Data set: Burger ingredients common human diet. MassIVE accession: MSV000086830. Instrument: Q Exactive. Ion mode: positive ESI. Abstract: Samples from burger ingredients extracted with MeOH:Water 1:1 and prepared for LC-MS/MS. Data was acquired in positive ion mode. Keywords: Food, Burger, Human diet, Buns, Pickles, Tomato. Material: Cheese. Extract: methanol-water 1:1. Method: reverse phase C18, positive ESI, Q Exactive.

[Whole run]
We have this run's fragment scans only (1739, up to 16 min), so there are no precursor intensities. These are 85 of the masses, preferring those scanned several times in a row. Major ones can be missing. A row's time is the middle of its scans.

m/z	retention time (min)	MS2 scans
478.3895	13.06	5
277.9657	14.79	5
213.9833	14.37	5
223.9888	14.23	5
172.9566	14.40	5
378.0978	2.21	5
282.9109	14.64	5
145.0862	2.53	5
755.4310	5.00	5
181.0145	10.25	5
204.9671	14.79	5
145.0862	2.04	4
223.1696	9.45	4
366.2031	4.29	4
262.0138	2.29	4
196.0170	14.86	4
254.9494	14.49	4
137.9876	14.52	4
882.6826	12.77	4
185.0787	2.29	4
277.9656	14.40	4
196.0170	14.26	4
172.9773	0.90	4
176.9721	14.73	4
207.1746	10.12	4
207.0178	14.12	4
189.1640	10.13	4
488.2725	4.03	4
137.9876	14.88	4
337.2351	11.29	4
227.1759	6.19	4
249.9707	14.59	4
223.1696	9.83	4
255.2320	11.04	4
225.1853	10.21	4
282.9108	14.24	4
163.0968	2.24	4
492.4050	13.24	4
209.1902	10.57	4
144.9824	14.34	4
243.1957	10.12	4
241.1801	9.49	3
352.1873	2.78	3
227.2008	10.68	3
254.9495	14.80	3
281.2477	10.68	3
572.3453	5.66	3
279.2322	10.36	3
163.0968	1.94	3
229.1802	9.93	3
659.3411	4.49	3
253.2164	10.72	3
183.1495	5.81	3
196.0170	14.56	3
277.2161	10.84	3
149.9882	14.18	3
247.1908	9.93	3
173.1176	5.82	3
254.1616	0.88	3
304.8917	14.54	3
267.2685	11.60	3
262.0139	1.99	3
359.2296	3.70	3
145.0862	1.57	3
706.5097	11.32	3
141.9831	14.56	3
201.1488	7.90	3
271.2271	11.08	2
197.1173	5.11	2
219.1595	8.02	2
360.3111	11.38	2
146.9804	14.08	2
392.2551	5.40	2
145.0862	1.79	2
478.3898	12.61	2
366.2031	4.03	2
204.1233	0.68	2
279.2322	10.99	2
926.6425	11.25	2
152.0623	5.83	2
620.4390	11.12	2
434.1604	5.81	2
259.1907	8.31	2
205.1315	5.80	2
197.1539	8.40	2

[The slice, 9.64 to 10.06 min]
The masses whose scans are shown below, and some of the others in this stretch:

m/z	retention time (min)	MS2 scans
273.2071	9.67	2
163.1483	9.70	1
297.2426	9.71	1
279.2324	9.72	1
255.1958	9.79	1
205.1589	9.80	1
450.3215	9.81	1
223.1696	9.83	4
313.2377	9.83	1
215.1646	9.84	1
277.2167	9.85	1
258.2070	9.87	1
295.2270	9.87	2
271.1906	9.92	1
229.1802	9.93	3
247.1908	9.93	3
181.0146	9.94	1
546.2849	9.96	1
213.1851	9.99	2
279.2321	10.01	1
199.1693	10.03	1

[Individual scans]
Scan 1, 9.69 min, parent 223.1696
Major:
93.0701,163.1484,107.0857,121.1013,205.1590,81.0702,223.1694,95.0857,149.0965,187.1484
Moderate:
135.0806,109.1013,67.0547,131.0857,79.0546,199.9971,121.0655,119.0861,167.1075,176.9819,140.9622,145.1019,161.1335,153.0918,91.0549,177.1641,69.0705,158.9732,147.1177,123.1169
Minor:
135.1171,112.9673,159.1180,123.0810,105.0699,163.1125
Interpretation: Composition C14H23O2+; not identified further. (p = 1.00).
Peak formulas, by exact mass:
  223.1694 C14H23O2+ precursor
  205.1590 C14H21O+ loss of H2O
  187.1484 C14H19+ loss of 2 H2O
  177.1641 C13H21+ loss of CH2O2
  167.1075 C10H15O2+ loss of C4H8
  163.1484 C12H19+ loss of C2H4O2
  163.1125 C11H15O+ loss of C3H8O
  161.1335 C12H17+ loss of C2H6O2
  159.1180 C12H15+
  153.0918 C9H13O2+ loss of C5H10
  149.0965 C10H13O+ loss of C4H10O
  147.1177 C11H15+ loss of C3H8O2
  145.1019 C11H13+
  135.1171 C10H15+ loss of C4H8O2
  135.0806 C9H11O+ loss of C5H12O
  123.1169 C9H15+
  123.0810 C8H11O+
  121.1013 C9H13+
  121.0655 C8H9O+
  119.0861 C9H11+
  109.1013 C8H13+
  107.0857 C8H11+
  105.0699 C8H9+
  95.0857 C7H11+
  93.0701 C7H9+
  91.0549 C7H7+
  81.0702 C6H9+
  79.0546 C6H7+
  69.0705 C5H9+
  67.0547 C5H7+

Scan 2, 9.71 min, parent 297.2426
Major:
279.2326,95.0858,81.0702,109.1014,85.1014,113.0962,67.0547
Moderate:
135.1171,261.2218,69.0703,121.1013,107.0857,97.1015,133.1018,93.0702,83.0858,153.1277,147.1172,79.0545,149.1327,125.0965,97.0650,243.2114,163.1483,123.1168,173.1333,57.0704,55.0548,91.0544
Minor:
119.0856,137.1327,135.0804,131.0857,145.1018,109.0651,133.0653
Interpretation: Composition C18H33O3+; not identified further. (p = 1.00).
Peak formulas, by exact mass:
  279.2326 C18H31O2+ loss of H2O
  261.2218 C18H29O+ loss of 2 H2O
  243.2114 C18H27+ loss of 3 H2O
  163.1483 C12H19+
  153.1277 C10H17O+
  149.1327 C11H17+
  147.1172 C11H15+
  145.1018 C11H13+
  137.1327 C10H17+
  135.1171 C10H15+
  135.0804 C9H11O+
  133.1018 C10H13+
  133.0653 C9H9O+
  131.0857 C10H11+
  125.0965 C8H13O+
  123.1168 C9H15+
  121.1013 C9H13+
  119.0856 C9H11+
  113.0962 C7H13O+
  109.1014 C8H13+
  109.0651 C7H9O+
  107.0857 C8H11+
  97.1015 C7H13+
  97.0650 C6H9O+
  95.0858 C7H11+
  93.0702 C7H9+
  91.0544 C7H7+
  85.1014 C6H13+
  83.0858 C6H11+
  81.0702 C6H9+
  79.0545 C6H7+
  69.0703 C5H9+
  67.0547 C5H7+
  57.0704 C4H9+
  55.0548 C4H7+

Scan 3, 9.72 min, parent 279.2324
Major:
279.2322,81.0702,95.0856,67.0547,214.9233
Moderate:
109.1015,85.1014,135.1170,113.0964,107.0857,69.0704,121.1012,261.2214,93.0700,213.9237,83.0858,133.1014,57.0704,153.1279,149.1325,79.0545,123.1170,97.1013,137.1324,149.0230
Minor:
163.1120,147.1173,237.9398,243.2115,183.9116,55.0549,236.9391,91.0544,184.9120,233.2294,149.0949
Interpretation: Composition C18H31O2+; not identified further. (p = 1.00). Class: Fatty Acyls.
Peak formulas, by exact mass:
  279.2322 C18H31O2+ precursor
  261.2214 C18H29O+ loss of H2O
  243.2115 C18H27+ loss of 2 H2O
  163.1120 C11H15O+
  153.1279 C10H17O+
  149.1325 C11H17+
  147.1173 C11H15+
  137.1324 C10H17+
  135.1170 C10H15+
  133.1014 C10H13+
  123.1170 C9H15+
  121.1012 C9H13+
  113.0964 C7H13O+
  109.1015 C8H13+
  107.0857 C8H11+
  97.1013 C7H13+
  95.0856 C7H11+
  93.0700 C7H9+
  91.0544 C7H7+
  85.1014 C6H13+
  83.0858 C6H11+
  81.0702 C6H9+
  79.0545 C6H7+
  69.0704 C5H9+
  67.0547 C5H7+
  57.0704 C4H9+
  55.0549 C4H7+

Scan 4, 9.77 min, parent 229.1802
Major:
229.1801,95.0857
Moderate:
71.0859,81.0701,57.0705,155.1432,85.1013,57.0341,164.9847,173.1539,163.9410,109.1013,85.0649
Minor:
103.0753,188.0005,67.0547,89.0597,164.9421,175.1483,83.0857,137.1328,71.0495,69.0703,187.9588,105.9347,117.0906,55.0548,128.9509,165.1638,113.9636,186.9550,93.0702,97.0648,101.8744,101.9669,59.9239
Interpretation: Composition C13H25O3+; not identified further. (p = 1.00). Class: Glycerolipids.
Peak formulas, by exact mass:
  229.1801 C13H25O3+ precursor
  175.1483 C13H19+ loss of 3 H2O
  173.1539 C10H21O2+ loss of C3H4O
  165.1638 C12H21+ loss of CH2O2 + H2O
  155.1432 C10H19O+ loss of C3H6O2
  137.1328 C10H17+ loss of C3H8O3
  117.0906 C6H13O2+
  109.1013 C8H13+
  103.0753 C5H11O2+
  97.0648 C6H9O+
  95.0857 C7H11+
  93.0702 C7H9+
  85.1013 C6H13+
  85.0649 C5H9O+
  83.0857 C6H11+
  81.0701 C6H9+
  71.0859 C5H11+
  71.0495 C4H7O+
  69.0703 C5H9+
  67.0547 C5H7+
  57.0705 C4H9+
  57.0341 C3H5O+
  55.0548 C4H7+

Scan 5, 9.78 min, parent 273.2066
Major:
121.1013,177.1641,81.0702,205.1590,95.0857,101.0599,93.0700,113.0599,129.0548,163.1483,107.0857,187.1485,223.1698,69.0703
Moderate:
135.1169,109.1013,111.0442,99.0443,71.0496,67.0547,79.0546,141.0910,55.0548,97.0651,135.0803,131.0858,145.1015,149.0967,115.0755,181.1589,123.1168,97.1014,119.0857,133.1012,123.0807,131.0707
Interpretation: Composition C15H29O4+; not identified further. This ion alone may not settle the call. (p = 0.98).
Peak formulas, by exact mass:
  223.1698 C14H23O2+
  205.1590 C14H21O+
  187.1485 C14H19+
  181.1589 C12H21O+ loss of C3H8O3
  177.1641 C13H21+
  163.1483 C12H19+
  149.0967 C10H13O+
  145.1015 C11H13+
  141.0910 C8H13O2+
  135.1169 C10H15+
  135.0803 C9H11O+
  133.1012 C10H13+
  131.0858 C10H11+
  131.0707 C6H11O3+
  129.0548 C6H9O3+
  123.1168 C9H15+
  123.0807 C8H11O+
  121.1013 C9H13+
  119.0857 C9H11+
  115.0755 C6H11O2+
  113.0599 C6H9O2+
  111.0442 C6H7O2+
  109.1013 C8H13+
  107.0857 C8H11+
  101.0599 C5H9O2+
  99.0443 C5H7O2+
  97.1014 C7H13+
  97.0651 C6H9O+
  95.0857 C7H11+
  93.0700 C7H9+
  81.0702 C6H9+
  79.0546 C6H7+
  71.0496 C4H7O+
  69.0703 C5H9+
  67.0547 C5H7+
  55.0548 C4H7+

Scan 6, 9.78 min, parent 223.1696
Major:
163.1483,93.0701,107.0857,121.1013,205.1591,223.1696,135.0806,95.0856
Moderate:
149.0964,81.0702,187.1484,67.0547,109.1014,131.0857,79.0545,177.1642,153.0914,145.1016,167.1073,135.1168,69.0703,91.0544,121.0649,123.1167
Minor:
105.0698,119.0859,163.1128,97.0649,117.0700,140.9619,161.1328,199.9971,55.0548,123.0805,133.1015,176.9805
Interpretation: Composition C14H23O2+; not identified further. (p = 1.00).
Peak formulas, by exact mass:
  223.1696 C14H23O2+ precursor
  205.1591 C14H21O+ loss of H2O
  187.1484 C14H19+ loss of 2 H2O
  177.1642 C13H21+ loss of CH2O2
  167.1073 C10H15O2+ loss of C4H8
  163.1483 C12H19+ loss of C2H4O2
  163.1128 C11H15O+ loss of C3H8O
  161.1328 C12H17+ loss of C2H6O2
  153.0914 C9H13O2+ loss of C5H10
  149.0964 C10H13O+ loss of C4H10O
  145.1016 C11H13+
  135.1168 C10H15+ loss of C4H8O2
  135.0806 C9H11O+ loss of C5H12O
  133.1015 C10H13+ loss of C4H10O2
  123.1167 C9H15+
  123.0805 C8H11O+
  121.1013 C9H13+
  121.0649 C8H9O+
  119.0859 C9H11+
  117.0700 C9H9+
  109.1014 C8H13+
  107.0857 C8H11+
  105.0698 C8H9+
  97.0649 C6H9O+
  95.0856 C7H11+
  93.0701 C7H9+
  91.0544 C7H7+
  81.0702 C6H9+
  79.0545 C6H7+
  69.0703 C5H9+
  67.0547 C5H7+
  55.0548 C4H7+

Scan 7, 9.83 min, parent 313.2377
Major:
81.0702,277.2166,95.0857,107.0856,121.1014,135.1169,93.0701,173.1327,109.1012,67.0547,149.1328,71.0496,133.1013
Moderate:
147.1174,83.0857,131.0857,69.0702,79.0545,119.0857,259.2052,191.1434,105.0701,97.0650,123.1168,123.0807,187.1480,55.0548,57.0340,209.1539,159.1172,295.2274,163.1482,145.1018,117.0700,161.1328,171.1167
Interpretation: A weak lead: FA 18:1;O3, C18H34O5, [M+H-H2O]+. (p = 0.50).
Peak formulas, by exact mass:
  295.2274 C18H31O3+ loss of H2O
  277.2166 C18H29O2+ loss of 2 H2O
  259.2052 C18H27O+ loss of 3 H2O
  209.1539 C13H21O2+
  171.1167 C13H15+
  163.1482 C12H19+
  161.1328 C12H17+
  159.1172 C12H15+
  149.1328 C11H17+
  147.1174 C11H15+
  145.1018 C11H13+
  135.1169 C10H15+
  133.1013 C10H13+
  131.0857 C10H11+
  123.1168 C9H15+
  123.0807 C8H11O+
  121.1014 C9H13+
  119.0857 C9H11+
  117.0700 C9H9+
  109.1012 C8H13+
  107.0856 C8H11+
  105.0701 C8H9+
  97.0650 C6H9O+
  95.0857 C7H11+
  93.0701 C7H9+
  83.0857 C6H11+
  81.0702 C6H9+
  79.0545 C6H7+
  71.0496 C4H7O+
  69.0702 C5H9+
  67.0547 C5H7+
  57.0340 C3H5O+
  55.0548 C4H7+

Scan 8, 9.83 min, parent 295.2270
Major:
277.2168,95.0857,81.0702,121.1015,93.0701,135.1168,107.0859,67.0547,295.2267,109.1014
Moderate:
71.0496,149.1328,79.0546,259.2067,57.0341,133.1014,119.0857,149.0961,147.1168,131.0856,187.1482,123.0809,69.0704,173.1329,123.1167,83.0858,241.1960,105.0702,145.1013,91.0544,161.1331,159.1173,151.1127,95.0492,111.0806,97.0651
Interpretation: Elutes with scan 7, and the two masses fit one molecule, C18H34O5, as [M+H-H2O]+ there and [M+H-2H2O]+ here. So this ion is probably C18H31O3+.
Peak formulas, by exact mass:
  295.2267 C18H31O3+ precursor
  277.2168 C18H29O2+ loss of H2O
  259.2067 C18H27O+ loss of 2 H2O
  241.1960 C18H25+ loss of 3 H2O
  161.1331 C12H17+
  159.1173 C12H15+
  151.1127 C10H15O+
  149.1328 C11H17+
  149.0961 C10H13O+
  147.1168 C11H15+
  145.1013 C11H13+
  135.1168 C10H15+
  133.1014 C10H13+
  131.0856 C10H11+
  123.1167 C9H15+
  123.0809 C8H11O+
  121.1015 C9H13+
  119.0857 C9H11+
  111.0806 C7H11O+
  109.1014 C8H13+
  107.0859 C8H11+
  105.0702 C8H9+
  97.0651 C6H9O+
  95.0857 C7H11+
  95.0492 C6H7O+
  93.0701 C7H9+
  91.0544 C7H7+
  83.0858 C6H11+
  81.0702 C6H9+
  79.0546 C6H7+
  71.0496 C4H7O+
  69.0704 C5H9+
  67.0547 C5H7+
  57.0341 C3H5O+

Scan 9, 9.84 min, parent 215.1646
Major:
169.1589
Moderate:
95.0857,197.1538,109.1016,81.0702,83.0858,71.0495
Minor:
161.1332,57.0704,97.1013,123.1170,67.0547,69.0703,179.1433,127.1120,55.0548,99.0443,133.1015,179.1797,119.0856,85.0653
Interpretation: Likely formula C12H22O3 ([M+H]+, ion C12H23O3+). (p = 0.99).
Peak formulas, by exact mass:
  197.1538 C12H21O2+ loss of H2O
  179.1433 C12H19O+ loss of 2 H2O
  169.1589 C11H21O+ loss of CH2O2
  161.1332 C12H17+ loss of 3 H2O
  127.1120 C8H15O+ loss of C4H8O2
  123.1170 C9H15+ loss of C3H8O3
  109.1016 C8H13+
  97.1013 C7H13+
  95.0857 C7H11+
  83.0858 C6H11+
  81.0702 C6H9+
  71.0495 C4H7O+
  69.0703 C5H9+
  67.0547 C5H7+
  57.0704 C4H9+
  55.0548 C4H7+
Structure candidates for C12H22O3 [M+H]+, most likely first:
  5-oxododecanoic Acid, CCCCCCCC(=O)CCCC(=O)O (0.41)
  not listed (0.59)

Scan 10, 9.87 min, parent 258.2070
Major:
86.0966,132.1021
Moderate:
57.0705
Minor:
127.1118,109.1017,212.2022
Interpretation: C14H27NO3, seen as [M+H]+. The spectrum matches Leu-C8:0, O=C(CCCCCCC)NC(CC(C)C)C(=O)O (MSI level 2). Stereochemistry is not determined.
Peak formulas, by exact mass:
  132.1021 C6H14NO2+
  127.1118 C8H15O+
  109.1017 C8H13+
  86.0966 C5H12N+
  57.0705 C4H9+

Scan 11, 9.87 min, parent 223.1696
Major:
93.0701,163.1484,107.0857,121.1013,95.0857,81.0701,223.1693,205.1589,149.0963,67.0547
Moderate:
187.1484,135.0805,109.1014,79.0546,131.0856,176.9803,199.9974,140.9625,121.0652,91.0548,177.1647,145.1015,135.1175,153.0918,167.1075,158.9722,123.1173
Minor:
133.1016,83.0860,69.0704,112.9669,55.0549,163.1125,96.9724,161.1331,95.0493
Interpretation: Composition C14H23O2+; not identified further. (p = 1.00).
Peak formulas, by exact mass:
  223.1693 C14H23O2+ precursor
  205.1589 C14H21O+ loss of H2O
  187.1484 C14H19+ loss of 2 H2O
  177.1647 C13H21+ loss of CH2O2
  167.1075 C10H15O2+ loss of C4H8
  163.1484 C12H19+ loss of C2H4O2
  163.1125 C11H15O+ loss of C3H8O
  161.1331 C12H17+ loss of C2H6O2
  153.0918 C9H13O2+ loss of C5H10
  149.0963 C10H13O+ loss of C4H10O
  145.1015 C11H13+
  135.1175 C10H15+ loss of C4H8O2
  135.0805 C9H11O+ loss of C5H12O
  133.1016 C10H13+ loss of C4H10O2
  123.1173 C9H15+
  121.1013 C9H13+
  121.0652 C8H9O+
  109.1014 C8H13+
  107.0857 C8H11+
  95.0857 C7H11+
  95.0493 C6H7O+
  93.0701 C7H9+
  91.0548 C7H7+
  83.0860 C6H11+
  81.0701 C6H9+
  79.0546 C6H7+
  69.0704 C5H9+
  67.0547 C5H7+
  55.0549 C4H7+

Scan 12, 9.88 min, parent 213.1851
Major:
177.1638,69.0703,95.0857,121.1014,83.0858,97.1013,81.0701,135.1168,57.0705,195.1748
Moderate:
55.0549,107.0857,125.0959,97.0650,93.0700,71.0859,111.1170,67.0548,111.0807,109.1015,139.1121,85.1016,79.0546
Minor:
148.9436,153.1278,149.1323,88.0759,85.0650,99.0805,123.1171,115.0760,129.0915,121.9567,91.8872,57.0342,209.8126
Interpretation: Composition C13H25O2+; not identified further. (p = 1.00).
Peak formulas, by exact mass:
  195.1748 C13H23O+ loss of H2O
  177.1638 C13H21+ loss of 2 H2O
  153.1278 C10H17O+ loss of C3H8O
  149.1323 C11H17+
  139.1121 C9H15O+ loss of C4H10O
  135.1168 C10H15+
  129.0915 C7H13O2+ loss of C6H12
  125.0959 C8H13O+ loss of C5H12O
  123.1171 C9H15+ loss of C4H10O2
  115.0760 C6H11O2+ loss of C7H14
  111.1170 C8H15+
  111.0807 C7H11O+
  109.1015 C8H13+
  107.0857 C8H11+
  99.0805 C6H11O+
  97.1013 C7H13+
  97.0650 C6H9O+
  95.0857 C7H11+
  93.0700 C7H9+
  85.1016 C6H13+
  85.0650 C5H9O+
  83.0858 C6H11+
  81.0701 C6H9+
  79.0546 C6H7+
  71.0859 C5H11+
  69.0703 C5H9+
  67.0548 C5H7+
  57.0705 C4H9+
  57.0342 C3H5O+
  55.0549 C4H7+
Structure candidates, most likely first:
  13-Hydroxytridecanoic acid, O=C(O)CCCCCCCCCCCCO as [M+H-H2O]+ (0.04)
  delta-Tridecalactone, CCCCCCCCC1CCCC(=O)O1 as [M+H]+ (0.04)
  8-hydroxytridecanoic acid, CCCCCC(O)CCCCCCC(=O)O as [M+H-H2O]+ (0.03)
  not listed (0.89)

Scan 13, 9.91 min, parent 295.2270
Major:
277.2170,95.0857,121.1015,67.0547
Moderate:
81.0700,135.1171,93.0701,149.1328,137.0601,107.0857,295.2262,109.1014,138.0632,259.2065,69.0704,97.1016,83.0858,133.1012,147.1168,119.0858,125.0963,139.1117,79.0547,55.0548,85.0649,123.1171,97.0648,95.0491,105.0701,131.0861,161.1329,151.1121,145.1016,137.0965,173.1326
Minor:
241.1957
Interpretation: Comes out with scan 7, and together they fit one molecule, C18H34O5, as [M+H-H2O]+ there and [M+H-2H2O]+ here. The ion is then C18H31O3+.
Peak formulas, by exact mass:
  295.2262 C18H31O3+ precursor
  277.2170 C18H29O2+ loss of H2O
  259.2065 C18H27O+ loss of 2 H2O
  241.1957 C18H25+ loss of 3 H2O
  161.1329 C12H17+
  151.1121 C10H15O+
  149.1328 C11H17+
  147.1168 C11H15+
  145.1016 C11H13+
  139.1117 C9H15O+
  137.0965 C9H13O+
  137.0601 C8H9O2+
  135.1171 C10H15+
  133.1012 C10H13+
  131.0861 C10H11+
  125.0963 C8H13O+
  123.1171 C9H15+
  121.1015 C9H13+
  119.0858 C9H11+
  109.1014 C8H13+
  107.0857 C8H11+
  105.0701 C8H9+
  97.1016 C7H13+
  97.0648 C6H9O+
  95.0857 C7H11+
  95.0491 C6H7O+
  93.0701 C7H9+
  85.0649 C5H9O+
  83.0858 C6H11+
  81.0700 C6H9+
  79.0547 C6H7+
  69.0704 C5H9+
  67.0547 C5H7+
  55.0548 C4H7+

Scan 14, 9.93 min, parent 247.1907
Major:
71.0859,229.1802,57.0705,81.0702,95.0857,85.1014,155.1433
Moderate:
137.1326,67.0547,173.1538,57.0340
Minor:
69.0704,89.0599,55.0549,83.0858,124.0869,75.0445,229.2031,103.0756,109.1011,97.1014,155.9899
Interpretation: Probably MG 10:0, C13H26O4, as [M+H]+. (p = 0.85).
Peak formulas, by exact mass:
  229.1802 C13H25O3+ loss of H2O
  173.1538 C10H21O2+ loss of C3H6O2
  155.1433 C10H19O+ loss of C3H8O3
  137.1326 C10H17+
  95.0857 C7H11+
  89.0599 C4H9O2+
  85.1014 C6H13+
  83.0858 C6H11+
  81.0702 C6H9+
  71.0859 C5H11+
  69.0704 C5H9+
  67.0547 C5H7+
  57.0705 C4H9+
  57.0340 C3H5O+
  55.0549 C4H7+

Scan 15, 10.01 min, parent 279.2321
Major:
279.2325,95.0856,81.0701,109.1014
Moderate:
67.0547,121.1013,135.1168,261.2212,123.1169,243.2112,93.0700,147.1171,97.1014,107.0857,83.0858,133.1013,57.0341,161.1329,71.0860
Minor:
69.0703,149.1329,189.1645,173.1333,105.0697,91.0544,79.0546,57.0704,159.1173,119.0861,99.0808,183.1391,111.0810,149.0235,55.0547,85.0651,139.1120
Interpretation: Composition C18H31O2+; not identified further. (p = 1.00).
Peak formulas, by exact mass:
  279.2325 C18H31O2+ precursor
  261.2212 C18H29O+ loss of H2O
  243.2112 C18H27+ loss of 2 H2O
  189.1645 C14H21+ loss of C4H10O2
  183.1391 C11H19O2+ loss of C7H12
  161.1329 C12H17+
  149.1329 C11H17+
  147.1171 C11H15+
  139.1120 C9H15O+
  135.1168 C10H15+
  133.1013 C10H13+
  123.1169 C9H15+
  121.1013 C9H13+
  119.0861 C9H11+
  111.0810 C7H11O+
  109.1014 C8H13+
  107.0857 C8H11+
  105.0697 C8H9+
  99.0808 C6H11O+
  97.1014 C7H13+
  95.0856 C7H11+
  93.0700 C7H9+
  91.0544 C7H7+
  85.0651 C5H9O+
  83.0858 C6H11+
  81.0701 C6H9+
  79.0546 C6H7+
  71.0860 C5H11+
  69.0703 C5H9+
  67.0547 C5H7+
  57.0704 C4H9+
  57.0341 C3H5O+
  55.0547 C4H7+

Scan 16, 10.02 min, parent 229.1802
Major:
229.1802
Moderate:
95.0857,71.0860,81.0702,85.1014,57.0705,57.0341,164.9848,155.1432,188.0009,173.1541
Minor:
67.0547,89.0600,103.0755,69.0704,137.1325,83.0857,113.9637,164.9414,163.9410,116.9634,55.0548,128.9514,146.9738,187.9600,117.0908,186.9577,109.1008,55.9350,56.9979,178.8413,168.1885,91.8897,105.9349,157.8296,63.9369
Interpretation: Elutes with scan 14, and together they fit one molecule, C13H26O4, as [M+H]+ there and [M+H-H2O]+ here. So this ion is probably C13H25O3+.
Peak formulas, by exact mass:
  229.1802 C13H25O3+ precursor
  173.1541 C10H21O2+ loss of C3H4O
  155.1432 C10H19O+ loss of C3H6O2
  137.1325 C10H17+ loss of C3H8O3
  117.0908 C6H13O2+
  109.1008 C8H13+
  103.0755 C5H11O2+
  95.0857 C7H11+
  85.1014 C6H13+
  83.0857 C6H11+
  81.0702 C6H9+
  71.0860 C5H11+
  69.0704 C5H9+
  67.0547 C5H7+
  57.0705 C4H9+
  57.0341 C3H5O+
  56.9979 C2HO2+
  55.0548 C4H7+

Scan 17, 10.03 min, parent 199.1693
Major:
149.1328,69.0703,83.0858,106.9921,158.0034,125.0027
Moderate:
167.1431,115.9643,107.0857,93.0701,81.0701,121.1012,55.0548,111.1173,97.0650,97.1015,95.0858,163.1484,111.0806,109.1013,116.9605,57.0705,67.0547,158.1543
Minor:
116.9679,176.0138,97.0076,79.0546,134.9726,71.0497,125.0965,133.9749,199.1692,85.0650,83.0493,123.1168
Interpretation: Composition C12H23O2+; not identified further. (p = 1.00).
Peak formulas, by exact mass:
  199.1692 C12H23O2+ precursor
  167.1431 C11H19O+ loss of CH4O
  163.1484 C12H19+ loss of 2 H2O
  149.1328 C11H17+
  125.0965 C8H13O+ loss of C4H10O
  123.1168 C9H15+ loss of C3H8O2
  121.1012 C9H13+
  111.1173 C8H15+ loss of C4H8O2
  111.0806 C7H11O+ loss of C5H12O
  109.1013 C8H13+ loss of C4H10O2
  107.0857 C8H11+
  97.1015 C7H13+
  97.0650 C6H9O+
  95.0858 C7H11+
  93.0701 C7H9+
  85.0650 C5H9O+
  83.0858 C6H11+
  83.0493 C5H7O+
  81.0701 C6H9+
  79.0546 C6H7+
  71.0497 C4H7O+
  69.0703 C5H9+
  67.0547 C5H7+
  57.0705 C4H9+
  55.0548 C4H7+

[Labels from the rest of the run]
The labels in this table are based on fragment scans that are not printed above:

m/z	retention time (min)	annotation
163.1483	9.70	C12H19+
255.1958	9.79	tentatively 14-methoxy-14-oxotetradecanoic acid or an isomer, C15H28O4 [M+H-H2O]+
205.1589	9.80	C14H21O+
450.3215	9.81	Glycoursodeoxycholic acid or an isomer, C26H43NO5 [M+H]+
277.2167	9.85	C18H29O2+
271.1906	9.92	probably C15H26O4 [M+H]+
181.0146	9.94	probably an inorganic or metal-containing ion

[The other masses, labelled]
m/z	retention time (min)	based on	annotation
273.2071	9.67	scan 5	probably C15H29O4+
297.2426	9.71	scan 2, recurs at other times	C18H33O3+ (perhaps background, or a peak's tail)
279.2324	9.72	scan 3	C18H31O2+
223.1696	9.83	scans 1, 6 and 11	C14H23O2+
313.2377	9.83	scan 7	tentatively FA 18:1;O3, C18H34O5 [M+H-H2O]+
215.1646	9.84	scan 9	probably C12H22O3 [M+H]+
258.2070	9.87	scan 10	putatively Leu-C8:0 or an isomer, C14H27NO3 [M+H]+
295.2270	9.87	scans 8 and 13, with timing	probably [M+H-2H2O]+ of the molecule that gives 313.2377 (tentatively FA 18:1;O3)
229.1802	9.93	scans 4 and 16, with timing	probably [M+H-H2O]+ of the molecule that gives 247.1908 (likely MG 10:0)
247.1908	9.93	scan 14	likely MG 10:0, C13H26O4 [M+H]+
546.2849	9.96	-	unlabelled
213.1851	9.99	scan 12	C13H25O2+
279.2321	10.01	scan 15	C18H31O2+
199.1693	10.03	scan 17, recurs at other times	C12H23O2+ (perhaps background, or a peak's tail)

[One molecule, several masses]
- At 9.83 min, 2 masses probably come from one molecule, tentatively FA 18:1;O3 (C18H34O5): 313.2377 [M+H-H2O]+ and 295.2270 [M+H-2H2O]+.
- At 9.93 min, 2 masses probably come from one molecule, likely MG 10:0 (C13H26O4): 247.1908 [M+H]+ and 229.1802 [M+H-H2O]+.